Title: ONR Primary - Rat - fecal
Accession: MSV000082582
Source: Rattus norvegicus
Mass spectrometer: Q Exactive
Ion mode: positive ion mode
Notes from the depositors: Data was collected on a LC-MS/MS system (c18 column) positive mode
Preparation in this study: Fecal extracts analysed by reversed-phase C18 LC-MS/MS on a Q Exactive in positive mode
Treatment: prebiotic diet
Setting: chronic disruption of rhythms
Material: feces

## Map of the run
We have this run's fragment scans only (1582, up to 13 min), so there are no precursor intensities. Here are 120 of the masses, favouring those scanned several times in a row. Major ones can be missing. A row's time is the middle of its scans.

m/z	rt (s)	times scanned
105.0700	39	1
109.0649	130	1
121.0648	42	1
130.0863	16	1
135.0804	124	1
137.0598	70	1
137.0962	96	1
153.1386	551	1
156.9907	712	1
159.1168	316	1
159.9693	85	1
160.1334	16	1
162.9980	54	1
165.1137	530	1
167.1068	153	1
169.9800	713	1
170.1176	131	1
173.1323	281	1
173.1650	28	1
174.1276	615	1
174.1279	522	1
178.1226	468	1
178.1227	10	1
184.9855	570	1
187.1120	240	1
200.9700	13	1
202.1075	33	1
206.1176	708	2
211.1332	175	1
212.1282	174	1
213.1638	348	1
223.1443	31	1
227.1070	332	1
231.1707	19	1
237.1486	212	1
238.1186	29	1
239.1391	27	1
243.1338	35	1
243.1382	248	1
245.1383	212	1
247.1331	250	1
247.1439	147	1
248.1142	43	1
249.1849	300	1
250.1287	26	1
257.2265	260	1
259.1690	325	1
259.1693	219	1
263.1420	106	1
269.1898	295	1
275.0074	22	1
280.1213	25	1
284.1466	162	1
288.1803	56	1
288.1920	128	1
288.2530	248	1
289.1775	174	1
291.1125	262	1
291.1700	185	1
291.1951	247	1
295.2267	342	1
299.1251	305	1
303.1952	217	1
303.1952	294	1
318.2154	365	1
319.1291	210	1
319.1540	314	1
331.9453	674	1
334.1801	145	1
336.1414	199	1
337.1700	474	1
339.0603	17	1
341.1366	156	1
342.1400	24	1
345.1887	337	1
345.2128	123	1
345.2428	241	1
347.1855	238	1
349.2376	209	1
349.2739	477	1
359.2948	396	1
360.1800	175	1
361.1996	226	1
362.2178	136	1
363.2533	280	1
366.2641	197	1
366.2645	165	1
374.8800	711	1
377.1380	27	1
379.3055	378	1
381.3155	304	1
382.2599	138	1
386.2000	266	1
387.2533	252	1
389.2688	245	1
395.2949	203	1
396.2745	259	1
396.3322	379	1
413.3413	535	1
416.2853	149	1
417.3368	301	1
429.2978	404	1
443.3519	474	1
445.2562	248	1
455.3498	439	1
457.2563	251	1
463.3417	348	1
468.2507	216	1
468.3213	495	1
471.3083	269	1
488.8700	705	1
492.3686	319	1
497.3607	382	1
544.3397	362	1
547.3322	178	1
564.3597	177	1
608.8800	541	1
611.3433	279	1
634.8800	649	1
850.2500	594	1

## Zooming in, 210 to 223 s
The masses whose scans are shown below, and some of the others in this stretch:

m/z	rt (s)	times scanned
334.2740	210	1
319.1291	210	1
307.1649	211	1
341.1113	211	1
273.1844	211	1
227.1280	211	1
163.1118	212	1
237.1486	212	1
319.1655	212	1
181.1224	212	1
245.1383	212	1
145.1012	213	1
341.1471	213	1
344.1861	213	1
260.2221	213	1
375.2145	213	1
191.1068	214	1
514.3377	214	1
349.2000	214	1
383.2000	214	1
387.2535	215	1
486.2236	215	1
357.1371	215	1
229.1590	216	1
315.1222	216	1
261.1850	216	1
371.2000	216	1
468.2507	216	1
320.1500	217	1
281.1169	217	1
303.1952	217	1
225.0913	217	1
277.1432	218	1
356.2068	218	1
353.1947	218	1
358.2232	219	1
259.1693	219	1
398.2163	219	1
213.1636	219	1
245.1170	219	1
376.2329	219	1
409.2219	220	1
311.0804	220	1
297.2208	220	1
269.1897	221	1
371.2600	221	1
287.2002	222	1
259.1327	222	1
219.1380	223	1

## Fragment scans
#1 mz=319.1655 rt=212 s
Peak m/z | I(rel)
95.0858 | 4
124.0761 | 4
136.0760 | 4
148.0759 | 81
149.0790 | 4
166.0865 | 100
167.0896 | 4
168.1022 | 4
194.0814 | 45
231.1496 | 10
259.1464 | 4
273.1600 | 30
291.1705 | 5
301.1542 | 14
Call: Ion C17H23N2O4+, likely [M+H]+ of C17H22N2O4; structure open.
Peak assignments: 124.0761 C7H10NO+; 136.0760 C8H10NO+; 148.0759 C9H10NO+; 166.0865 C9H12NO2+; 194.0814 C10H12NO3+; 231.1496 C14H19N2O+ (loss of C3H4O3); 273.1600 C16H21N2O2+ (loss of CH2O2); 291.1705 C16H23N2O3+ (loss of CO); 301.1542 C17H21N2O3+ (loss of H2O)

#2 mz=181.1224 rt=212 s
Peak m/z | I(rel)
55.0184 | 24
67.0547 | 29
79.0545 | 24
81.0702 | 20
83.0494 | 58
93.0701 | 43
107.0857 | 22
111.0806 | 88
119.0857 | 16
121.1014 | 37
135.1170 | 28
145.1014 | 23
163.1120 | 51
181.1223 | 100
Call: The ion is C11H17O2+.
Peak assignments: 55.0184 C3H3O+; 67.0547 C5H7+; 79.0545 C6H7+; 81.0702 C6H9+; 83.0494 C5H7O+ (loss of C6H10O); 93.0701 C7H9+ (loss of C4H8O2); 107.0857 C8H11+ (loss of C3H6O2); 111.0806 C7H11O+ (loss of C4H6O); 119.0857 C9H11+ (loss of C2H6O2); 121.1014 C9H13+ (loss of C2H4O2); 135.1170 C10H15+ (loss of CH2O2); 145.1014 C11H13+ (loss of 2 H2O); 163.1120 C11H15O+ (loss of H2O); 181.1223 C11H17O2+ (precursor)

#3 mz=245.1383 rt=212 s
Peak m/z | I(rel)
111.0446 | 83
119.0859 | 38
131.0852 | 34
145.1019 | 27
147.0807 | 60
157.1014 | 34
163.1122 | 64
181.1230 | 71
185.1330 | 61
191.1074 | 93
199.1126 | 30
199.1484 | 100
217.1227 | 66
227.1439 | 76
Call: Losses from the precursor: 3 H2O to 191.1074, CH2O2 + H2O to 181.1230. Fragments with one fitting formula: 145.1019 C11H13+, 111.0446 C6H7O2+.

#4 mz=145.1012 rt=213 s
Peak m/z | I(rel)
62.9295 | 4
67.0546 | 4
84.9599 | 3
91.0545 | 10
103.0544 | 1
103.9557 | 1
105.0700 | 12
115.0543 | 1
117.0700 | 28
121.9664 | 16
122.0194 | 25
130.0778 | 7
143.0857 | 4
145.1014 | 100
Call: The ion is C11H13+.
Peak assignments: 67.0546 C5H7+ (loss of C6H6); 91.0545 C7H7+ (loss of C4H6); 103.0544 C8H7+ (loss of C3H6); 105.0700 C8H9+ (loss of C3H4); 115.0543 C9H7+ (loss of C2H6); 117.0700 C9H9+ (loss of C2H4); 130.0778 C10H10+•; 145.1014 C11H13+ (precursor)
Chance of each structure for C11H14O [M+H-H2O]+: 4-methyl-1,2,3,4-tetrahydronaphthalen-1-ol, CC1CCC(O)c2ccccc21: 4%; 1-methyl-3,4-dihydro-2H-naphthalen-1-ol, CC1(O)CCCc2ccccc21: 4%; 2,2-dimethyl-1,3-dihydroinden-1-ol, CC1(C)Cc2ccccc2C1O: 3%; not listed: 89%

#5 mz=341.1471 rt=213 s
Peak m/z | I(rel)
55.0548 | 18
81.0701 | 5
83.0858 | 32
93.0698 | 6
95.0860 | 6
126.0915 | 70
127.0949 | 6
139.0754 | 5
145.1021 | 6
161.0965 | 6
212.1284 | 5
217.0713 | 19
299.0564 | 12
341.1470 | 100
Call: Comes out with scan 1, and the two masses fit one molecule, C17H22N2O4, as [M+H]+ there and [M+Na]+ here. So this ion is probably C17H22N2NaO4+.
Peak assignments: 55.0548 C4H7+; 81.0701 C6H9+; 83.0858 C6H11+; 93.0698 C7H9+; 95.0860 C7H11+; 126.0915 C7H12NO+; 139.0754 C8H11O2+; 145.1021 C11H13+; 161.0965 C11H13O+; 212.1284 C11H18NO3+; 217.0713 C10H12NNaO3+•; 341.1470 C17H22N2NaO4+ (precursor)

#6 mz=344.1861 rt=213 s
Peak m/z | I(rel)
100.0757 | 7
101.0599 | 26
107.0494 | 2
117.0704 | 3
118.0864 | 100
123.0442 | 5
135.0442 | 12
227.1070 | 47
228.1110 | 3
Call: Ion formula probably C20H26NO4+.
Peak assignments: 100.0757 C5H10NO+; 101.0599 C5H9O2+; 118.0864 C5H12NO2+; 123.0442 C7H7O2+; 135.0442 C8H7O2+; 227.1070 C15H15O2+

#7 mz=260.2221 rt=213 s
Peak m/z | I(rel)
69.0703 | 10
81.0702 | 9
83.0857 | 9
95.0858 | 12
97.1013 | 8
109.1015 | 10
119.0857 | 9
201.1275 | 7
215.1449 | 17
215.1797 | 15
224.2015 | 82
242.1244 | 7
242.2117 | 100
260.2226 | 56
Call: Ion C14H30NO3+, likely [M+H]+ of C14H29NO3; structure open. Class: Fatty Acyls.
Peak assignments: 69.0703 C5H9+; 81.0702 C6H9+; 83.0857 C6H11+; 95.0858 C7H11+; 97.1013 C7H13+; 109.1015 C8H13+; 119.0857 C9H11+; 224.2015 C14H26NO+ (loss of 2 H2O); 242.2117 C14H28NO2+ (loss of H2O); 260.2226 C14H30NO3+ (precursor)

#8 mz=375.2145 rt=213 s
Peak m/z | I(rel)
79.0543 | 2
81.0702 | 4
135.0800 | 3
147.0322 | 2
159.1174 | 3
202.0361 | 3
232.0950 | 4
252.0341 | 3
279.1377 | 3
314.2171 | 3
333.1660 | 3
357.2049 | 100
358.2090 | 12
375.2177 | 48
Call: Tentatively Prostaglandin E2, CCCCCC(O)C=CC1C(O)CC(=O)C1CC=CCCCC(=O)O or a related isomer (C20H32O5, [M+Na]+).
Peak assignments: 357.2049 C20H30NaO4+ (loss of H2O); 375.2177 C20H32NaO5+ (precursor)
Chance of each structure for C20H32O5 [M+Na]+: Prostaglandin E2, CCCCCC(O)C=CC1C(O)CC(=O)C1CC=CCCCC(=O)O: 34%; PGI2, CCCCCC(O)C=CC1C(O)CC2OC(=CCCCC(=O)O)CC21: 27%; Prostaglandin H2, CCCCCC(O)C=CC1C2CC(OO2)C1CC=CCCCC(=O)O: 8%; not listed: 31%

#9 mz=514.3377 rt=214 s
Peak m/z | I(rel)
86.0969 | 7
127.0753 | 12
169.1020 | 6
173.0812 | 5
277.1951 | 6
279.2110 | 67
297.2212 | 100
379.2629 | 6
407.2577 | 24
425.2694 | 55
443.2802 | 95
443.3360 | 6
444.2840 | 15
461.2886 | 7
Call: Ion C27H48NO8+, likely [M+NH4]+ of C27H44O8; structure open.
Peak assignments: 127.0753 C7H11O2+; 169.1020 C13H13+; 173.0812 C8H13O4+; 277.1951 C21H25+; 279.2110 C21H27+; 379.2629 C26H35O2+; 425.2694 C27H37O4+; 443.2802 C27H39O5+; 443.3360 C25H47O6+ (loss of C2HNO2)

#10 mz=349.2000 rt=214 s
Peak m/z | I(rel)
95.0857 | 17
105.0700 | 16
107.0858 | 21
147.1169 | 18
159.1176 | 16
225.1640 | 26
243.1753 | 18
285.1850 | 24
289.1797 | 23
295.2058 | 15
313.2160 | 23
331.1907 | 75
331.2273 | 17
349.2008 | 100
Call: Ion C20H29O5+, likely [M+H]+ of C20H28O5; structure open.
Peak assignments: 95.0857 C7H11+; 105.0700 C8H9+; 107.0858 C8H11+; 147.1169 C11H15+; 159.1176 C12H15+; 225.1640 C17H21+; 243.1753 C17H23O+; 285.1850 C19H25O2+ (loss of CH2O2 + H2O); 289.1797 C18H25O3+ (loss of C2H4O2); 331.1907 C20H27O4+ (loss of H2O); 349.2008 C20H29O5+ (precursor)

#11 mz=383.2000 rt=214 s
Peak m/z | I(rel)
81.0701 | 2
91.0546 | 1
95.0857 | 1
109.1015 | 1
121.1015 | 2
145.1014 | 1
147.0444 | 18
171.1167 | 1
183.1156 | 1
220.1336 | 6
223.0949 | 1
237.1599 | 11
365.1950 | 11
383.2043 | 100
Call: Fragments with one fitting formula: 171.1167 C13H15+, 145.1014 C11H13+, 121.1015 C9H13+, 109.1015 C8H13+, 95.0857 C7H11+, 91.0546 C7H7+, 81.0701 C6H9+.

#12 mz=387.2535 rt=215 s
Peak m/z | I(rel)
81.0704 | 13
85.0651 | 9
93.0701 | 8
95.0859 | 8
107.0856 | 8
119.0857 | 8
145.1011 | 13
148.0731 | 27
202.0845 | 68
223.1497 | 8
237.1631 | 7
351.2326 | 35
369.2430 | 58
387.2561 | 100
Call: Losses from the precursor: H2O to 369.2430, 2 H2O to 351.2326. Fragments with one fitting formula: 145.1011 C11H13+, 119.0857 C9H11+, 107.0856 C8H11+, 95.0859 C7H11+, 93.0701 C7H9+, 85.0651 C5H9O+, 81.0704 C6H9+.

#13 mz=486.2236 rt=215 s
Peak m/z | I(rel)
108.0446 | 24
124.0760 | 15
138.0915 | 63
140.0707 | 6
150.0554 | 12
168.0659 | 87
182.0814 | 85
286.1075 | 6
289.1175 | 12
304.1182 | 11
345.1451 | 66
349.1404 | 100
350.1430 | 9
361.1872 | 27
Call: Fragments with one fitting formula: 168.0659 C8H10NO3+, 140.0707 C7H10NO2+, 138.0915 C8H12NO+, 124.0760 C7H10NO+, 108.0446 C6H6NO+.

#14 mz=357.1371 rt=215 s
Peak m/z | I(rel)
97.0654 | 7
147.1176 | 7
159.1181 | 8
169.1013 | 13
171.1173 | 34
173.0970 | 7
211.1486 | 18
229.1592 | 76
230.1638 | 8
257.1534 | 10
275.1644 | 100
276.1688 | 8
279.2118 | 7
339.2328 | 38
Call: Fragments with one fitting formula: 171.1173 C13H15+, 169.1013 C13H13+, 147.1176 C11H15+, 97.0654 C6H9O+.

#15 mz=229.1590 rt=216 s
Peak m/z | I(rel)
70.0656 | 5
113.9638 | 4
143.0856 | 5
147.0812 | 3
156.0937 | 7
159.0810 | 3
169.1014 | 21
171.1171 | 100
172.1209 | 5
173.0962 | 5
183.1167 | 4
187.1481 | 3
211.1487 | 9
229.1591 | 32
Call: The ion is C16H21O+.
Peak assignments: 143.0856 C11H11+ (loss of C5H10O); 169.1014 C13H13+ (loss of C3H8O); 171.1171 C13H15+ (loss of C3H6O); 173.0962 C12H13O+ (loss of C4H8); 211.1487 C16H19+ (loss of H2O); 229.1591 C16H21O+ (precursor)

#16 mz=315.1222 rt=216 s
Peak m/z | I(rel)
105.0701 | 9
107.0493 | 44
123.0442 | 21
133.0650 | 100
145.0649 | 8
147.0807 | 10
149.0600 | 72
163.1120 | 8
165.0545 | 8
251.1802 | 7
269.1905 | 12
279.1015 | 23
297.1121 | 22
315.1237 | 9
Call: Ion C18H19O5+, likely [M+H]+ of C18H18O5; structure open. Class: Furanoid lignans.
Peak assignments: 105.0701 C8H9+; 107.0493 C7H7O+; 123.0442 C7H7O2+; 133.0650 C9H9O+; 145.0649 C10H9O+; 147.0807 C10H11O+; 149.0600 C9H9O2+; 163.1120 C11H15O+; 165.0545 C9H9O3+; 279.1015 C18H15O3+ (loss of 2 H2O); 297.1121 C18H17O4+ (loss of H2O); 315.1237 C18H19O5+ (precursor)
Chance of each structure for C18H18O5 [M+H]+: 5-Hydroxyenterolactone, O=C1OCC(Cc2cccc(O)c2)C1Cc1cc(O)cc(O)c1: 26%; 4'-Hydroxyenterolactone, O=C1OCC(Cc2ccc(O)c(O)c2)C1Cc1cccc(O)c1: 10%; 4-Hydroxyenterolactone, O=C1OCC(Cc2cccc(O)c2)C1Cc1ccc(O)c(O)c1: 8%; 6'-Hydroxyenterolactone, O=C1OCC(Cc2cc(O)ccc2O)C1Cc1cccc(O)c1: 4%; 6-Hydroxyenterolactone, O=C1OCC(Cc2cccc(O)c2)C1Cc1cc(O)ccc1O: 4%; not listed: 48%

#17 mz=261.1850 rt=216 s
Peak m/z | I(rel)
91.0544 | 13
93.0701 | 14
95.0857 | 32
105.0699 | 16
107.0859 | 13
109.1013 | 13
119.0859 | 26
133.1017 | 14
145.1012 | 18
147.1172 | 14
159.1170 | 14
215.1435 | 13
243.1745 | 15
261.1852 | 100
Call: Formula only (level 4): C17H24O2, [M+H]+.
Peak assignments: 91.0544 C7H7+; 93.0701 C7H9+; 95.0857 C7H11+; 105.0699 C8H9+; 107.0859 C8H11+; 109.1013 C8H13+; 119.0859 C9H11+; 133.1017 C10H13+; 145.1012 C11H13+; 147.1172 C11H15+; 159.1170 C12H15+; 215.1435 C15H19O+ (loss of C2H6O); 243.1745 C17H23O+ (loss of H2O); 261.1852 C17H25O2+ (precursor)

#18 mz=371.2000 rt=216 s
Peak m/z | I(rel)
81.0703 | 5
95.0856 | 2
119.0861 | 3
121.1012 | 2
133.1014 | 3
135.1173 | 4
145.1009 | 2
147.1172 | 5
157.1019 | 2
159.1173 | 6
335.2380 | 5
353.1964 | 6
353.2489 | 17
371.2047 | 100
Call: Fragments with one fitting formula: 159.1173 C12H15+, 157.1019 C12H13+, 147.1172 C11H15+, 145.1009 C11H13+, 135.1173 C10H15+, 133.1014 C10H13+, 121.1012 C9H13+, 119.0861 C9H11+, 95.0856 C7H11+, 81.0703 C6H9+.

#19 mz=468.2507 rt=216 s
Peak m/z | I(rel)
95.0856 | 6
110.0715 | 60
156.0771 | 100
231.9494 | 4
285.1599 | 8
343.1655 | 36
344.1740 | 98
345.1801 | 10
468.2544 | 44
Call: Ion formula probably C26H34N3O5+. Possibly formed in the source.
Peak assignments: 95.0856 C7H11+; 110.0715 C5H8N3+; 156.0771 C6H10N3O2+; 285.1599 C17H21N2O2+; 343.1655 C19H23N2O4+; 344.1740 C19H24N2O4+•; 468.2544 C26H34N3O5+ (precursor)

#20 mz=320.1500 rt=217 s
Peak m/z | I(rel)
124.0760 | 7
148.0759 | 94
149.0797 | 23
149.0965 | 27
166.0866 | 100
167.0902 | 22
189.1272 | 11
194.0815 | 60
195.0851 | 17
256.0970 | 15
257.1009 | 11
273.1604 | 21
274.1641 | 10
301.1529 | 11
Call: Fragments with one fitting formula: 149.0965 C10H13O+, 124.0760 C7H10NO+. Candidate ion formulas, none certain: C17H22NO5+ 0.39.

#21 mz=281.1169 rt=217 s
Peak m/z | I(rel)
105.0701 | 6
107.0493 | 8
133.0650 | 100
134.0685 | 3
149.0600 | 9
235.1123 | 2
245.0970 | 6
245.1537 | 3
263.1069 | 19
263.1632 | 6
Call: The ion is C18H17O3+. Class: Furanoid lignans.
Peak assignments: 105.0701 C8H9+; 107.0493 C7H7O+; 133.0650 C9H9O+; 149.0600 C9H9O2+; 245.0970 C18H13O+ (loss of 2 H2O); 263.1069 C18H15O2+ (loss of H2O)

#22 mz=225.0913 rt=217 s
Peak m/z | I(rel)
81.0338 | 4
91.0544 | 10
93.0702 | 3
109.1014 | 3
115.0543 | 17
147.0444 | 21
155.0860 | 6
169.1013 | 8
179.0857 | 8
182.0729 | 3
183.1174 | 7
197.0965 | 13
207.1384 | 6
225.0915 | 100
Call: The ion is C15H13O2+.
Peak assignments: 81.0338 C5H5O+; 91.0544 C7H7+; 93.0702 C7H9+; 115.0543 C9H7+; 147.0444 C9H7O2+ (loss of C6H6); 155.0860 C12H11+ (loss of C3H2O2); 169.1013 C13H13+ (loss of C2O2); 179.0857 C14H11+ (loss of CH2O2); 182.0729 C13H10O+•; 197.0965 C14H13O+ (loss of CO); 225.0915 C15H13O2+ (precursor)

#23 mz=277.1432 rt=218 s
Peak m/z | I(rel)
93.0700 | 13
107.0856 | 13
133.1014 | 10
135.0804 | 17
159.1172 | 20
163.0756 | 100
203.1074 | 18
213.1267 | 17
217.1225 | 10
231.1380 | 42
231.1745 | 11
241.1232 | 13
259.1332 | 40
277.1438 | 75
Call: The ion is C16H21O4+.
Peak assignments: 93.0700 C7H9+; 107.0856 C8H11+; 133.1014 C10H13+; 135.0804 C9H11O+; 159.1172 C12H15+; 163.0756 C10H11O2+; 203.1074 C13H15O2+ (loss of C3H6O2); 217.1225 C14H17O2+ (loss of C2H4O2); 231.1380 C15H19O2+ (loss of CH2O2); 241.1232 C16H17O2+ (loss of 2 H2O); 259.1332 C16H19O3+ (loss of H2O); 277.1438 C16H21O4+ (precursor)
Chance of each structure: CC(=CCC1=C(C)C(=O)C(C)=C(C)C1=O)CCC(=O)O as [M+H]+: 36%; CC1=C(C)C(=O)C(CCC2(C)CCC(=O)O2)=C(C)C1=O as [M+H]+: 12%; Tocopheronic acid, CC1=C(C)C(=O)C(CCC(C)(O)CCC(=O)O)=C(C)C1=O as [M+H-H2O]+: 7%; not listed: 45%

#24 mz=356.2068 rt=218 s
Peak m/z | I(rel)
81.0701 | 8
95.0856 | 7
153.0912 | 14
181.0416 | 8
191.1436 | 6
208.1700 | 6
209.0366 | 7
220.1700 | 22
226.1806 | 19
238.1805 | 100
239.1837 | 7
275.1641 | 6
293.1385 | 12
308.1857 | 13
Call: Ion formula probably C18H30NO6+.
Peak assignments: 81.0701 C6H9+; 95.0856 C7H11+; 153.0912 C9H13O2+; 191.1436 C13H19O+; 208.1700 C13H22NO+; 220.1700 C14H22NO+; 226.1806 C13H24NO2+; 238.1805 C14H24NO2+; 275.1641 C17H23O3+; 293.1385 C16H21O5+; 308.1857 C17H26NO4+ (loss of CH4O2)

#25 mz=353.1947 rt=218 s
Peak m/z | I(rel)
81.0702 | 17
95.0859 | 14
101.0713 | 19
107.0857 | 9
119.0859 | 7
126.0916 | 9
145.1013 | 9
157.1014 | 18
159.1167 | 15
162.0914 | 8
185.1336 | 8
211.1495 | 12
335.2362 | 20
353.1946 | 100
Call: Ion formula probably C19H29O6+. This scan alone may not settle the call.
Peak assignments: 81.0702 C6H9+; 95.0859 C7H11+; 107.0857 C8H11+; 119.0859 C9H11+; 145.1013 C11H13+; 157.1014 C12H13+; 159.1167 C12H15+; 185.1336 C14H17+; 211.1495 C16H19+; 353.1946 C19H29O6+ (precursor)

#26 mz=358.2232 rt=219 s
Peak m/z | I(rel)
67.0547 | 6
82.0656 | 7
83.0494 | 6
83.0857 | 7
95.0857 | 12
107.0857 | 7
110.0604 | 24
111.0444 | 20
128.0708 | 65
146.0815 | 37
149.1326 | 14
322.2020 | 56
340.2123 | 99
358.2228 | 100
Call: Ion formula probably C18H32NO6+. This ion alone may not settle the call.
Peak assignments: 67.0547 C5H7+; 82.0656 C5H8N+; 83.0494 C5H7O+; 83.0857 C6H11+; 95.0857 C7H11+; 107.0857 C8H11+; 110.0604 C6H8NO+; 111.0444 C6H7O2+; 128.0708 C6H10NO2+; 146.0815 C6H12NO3+; 149.1326 C11H17+; 322.2020 C18H28NO4+ (loss of 2 H2O); 340.2123 C18H30NO5+ (loss of H2O); 358.2228 C18H32NO6+ (precursor)

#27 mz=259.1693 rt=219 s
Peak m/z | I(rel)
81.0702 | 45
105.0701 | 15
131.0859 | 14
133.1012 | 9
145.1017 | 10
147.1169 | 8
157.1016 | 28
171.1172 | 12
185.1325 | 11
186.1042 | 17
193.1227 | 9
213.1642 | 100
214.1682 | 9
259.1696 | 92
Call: The ion is C17H23O2+.
Peak assignments: 81.0702 C6H9+; 105.0701 C8H9+; 131.0859 C10H11+; 133.1012 C10H13+; 145.1017 C11H13+; 147.1169 C11H15+; 157.1016 C12H13+; 171.1172 C13H15+ (loss of C4H8O2); 185.1325 C14H17+ (loss of C3H6O2); 186.1042 C13H14O+•; 193.1227 C12H17O2+ (loss of C5H6); 213.1642 C16H21+ (loss of CH2O2); 259.1696 C17H23O2+ (precursor)
Chance of each structure for C17H22O2 [M+H]+: CC1(C(=O)O)CCCC2(C)c3ccccc3CCC12: 14%; not listed: 86%

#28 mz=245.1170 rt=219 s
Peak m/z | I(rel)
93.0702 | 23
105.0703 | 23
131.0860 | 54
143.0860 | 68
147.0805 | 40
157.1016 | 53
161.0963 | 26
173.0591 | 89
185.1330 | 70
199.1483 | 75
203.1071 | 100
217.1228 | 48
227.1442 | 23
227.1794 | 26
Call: The ion is C15H17O3+.
Peak assignments: 93.0702 C7H9+; 105.0703 C8H9+; 131.0860 C10H11+; 143.0860 C11H11+; 147.0805 C10H11O+ (loss of C5H6O2); 157.1016 C12H13+ (loss of C3H4O3); 161.0963 C11H13O+ (loss of C4H4O2); 173.0591 C11H9O2+ (loss of C4H8O); 203.1071 C13H15O2+ (loss of C2H2O); 217.1228 C14H17O2+ (loss of CO)

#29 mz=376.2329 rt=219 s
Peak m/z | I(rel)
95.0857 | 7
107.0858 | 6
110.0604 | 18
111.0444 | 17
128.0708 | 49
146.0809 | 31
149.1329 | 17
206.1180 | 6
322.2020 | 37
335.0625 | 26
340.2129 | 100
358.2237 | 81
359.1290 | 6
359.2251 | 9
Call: Ion C18H34NO7+, likely [M+H]+ of C18H33NO7; structure open.
Peak assignments: 95.0857 C7H11+; 107.0858 C8H11+; 110.0604 C6H8NO+; 111.0444 C6H7O2+; 128.0708 C6H10NO2+; 146.0809 C6H12NO3+; 149.1329 C11H17+; 206.1180 C12H16NO2+; 322.2020 C18H28NO4+ (loss of 3 H2O); 340.2129 C18H30NO5+ (loss of 2 H2O); 358.2237 C18H32NO6+ (loss of H2O)

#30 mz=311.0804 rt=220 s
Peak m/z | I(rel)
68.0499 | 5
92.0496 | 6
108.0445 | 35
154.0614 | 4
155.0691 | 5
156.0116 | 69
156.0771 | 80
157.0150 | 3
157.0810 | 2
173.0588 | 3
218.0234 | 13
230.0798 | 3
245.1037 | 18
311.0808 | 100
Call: [M+H]+, C12H14N4O4S, COc1cc(NS(=O)(=O)c2ccc(N)cc2)nc(OC)n1, Sulfadimethoxine [level 2] Ambiguous: Sulfadoxine (COc1ncnc(NS(=O)(=O)c2ccc(N)cc2)c1OC) fits too. Belongs to Benzenoids / Benzene and substituted derivatives.
Peak assignments: 92.0496 C6H6N+; 108.0445 C6H6NO+; 154.0614 C6H8N3O2+; 156.0116 C6H6NO2S+; 156.0771 C6H10N3O2+; 218.0234 C6H8N3O4S+ (loss of C6H7N); 245.1037 C12H13N4O2+ (loss of H2O2S); 311.0808 C12H15N4O4S+ (precursor)

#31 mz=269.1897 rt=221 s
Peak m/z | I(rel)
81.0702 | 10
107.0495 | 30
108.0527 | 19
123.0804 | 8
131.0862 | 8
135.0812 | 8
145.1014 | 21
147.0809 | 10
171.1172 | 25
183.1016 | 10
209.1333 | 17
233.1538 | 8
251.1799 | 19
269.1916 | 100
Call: Ion formula probably C19H25O+.
Peak assignments: 81.0702 C6H9+; 107.0495 C7H7O+; 123.0804 C8H11O+; 131.0862 C10H11+; 135.0812 C9H11O+; 145.1014 C11H13+; 147.0809 C10H11O+; 171.1172 C13H15+ (loss of C6H10O); 209.1333 C16H17+ (loss of C3H8O); 251.1799 C19H23+ (loss of H2O); 269.1916 C19H25O+ (precursor)

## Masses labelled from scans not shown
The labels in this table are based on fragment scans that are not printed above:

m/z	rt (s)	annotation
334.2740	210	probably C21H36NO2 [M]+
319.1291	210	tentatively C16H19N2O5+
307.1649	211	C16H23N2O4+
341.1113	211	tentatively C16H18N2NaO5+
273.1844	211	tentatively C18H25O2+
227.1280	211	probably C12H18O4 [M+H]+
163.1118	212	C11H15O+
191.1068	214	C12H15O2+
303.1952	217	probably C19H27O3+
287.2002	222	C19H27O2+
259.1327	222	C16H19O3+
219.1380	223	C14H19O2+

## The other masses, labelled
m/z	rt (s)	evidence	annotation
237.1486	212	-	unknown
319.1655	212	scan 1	probably C17H22N2O4 [M+H]+
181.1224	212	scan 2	C11H17O2+
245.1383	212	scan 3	unknown
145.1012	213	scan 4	C11H13+
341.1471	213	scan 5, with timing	probably [M+Na]+ of the molecule that gives 319.1655 (C17H22N2O4)
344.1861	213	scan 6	tentatively C20H26NO4+
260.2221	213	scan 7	probably C14H29NO3 [M+H]+
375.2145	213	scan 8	tentatively Prostaglandin E2 or an isomer, C20H32O5 [M+Na]+
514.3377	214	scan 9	probably C27H44O8 [M+NH4]+
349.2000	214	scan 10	probably C20H28O5 [M+H]+
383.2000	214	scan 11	unknown
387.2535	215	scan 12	unknown
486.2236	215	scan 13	unknown
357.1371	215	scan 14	unknown
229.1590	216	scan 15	C16H21O+
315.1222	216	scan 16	probably C18H18O5 [M+H]+
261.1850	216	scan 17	probably C17H24O2 [M+H]+
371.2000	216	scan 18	unknown
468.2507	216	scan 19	tentatively C26H34N3O5+
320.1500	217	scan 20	unknown
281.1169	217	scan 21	C18H17O3+
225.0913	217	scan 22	C15H13O2+
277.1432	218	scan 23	C16H21O4+
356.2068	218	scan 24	tentatively C18H30NO6+
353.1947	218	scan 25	tentatively C19H29O6+
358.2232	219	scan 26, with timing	probably [M+H-H2O]+ of the molecule that gives 376.2329 (C18H33NO7)
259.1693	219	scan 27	C17H23O2+
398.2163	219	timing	probably [M+Na]+ of the molecule that gives 376.2329 (C18H33NO7)
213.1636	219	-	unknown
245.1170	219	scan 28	C15H17O3+
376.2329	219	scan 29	probably C18H33NO7 [M+H]+
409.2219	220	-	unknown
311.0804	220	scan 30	putatively Sulfadimethoxine or an isomer, C12H14N4O4S [M+H]+, often an added standard
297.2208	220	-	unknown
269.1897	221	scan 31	tentatively C19H25O+
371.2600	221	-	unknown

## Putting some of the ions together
- At 212 s, 2 masses probably come from one molecule, C17H22N2O4: 319.1655 [M+H]+ and 341.1471 [M+Na]+.
- At 219 s, 3 masses probably come from one molecule, C18H33NO7: 376.2329 [M+H]+, 398.2163 [M+Na]+ and 358.2232 [M+H-H2O]+.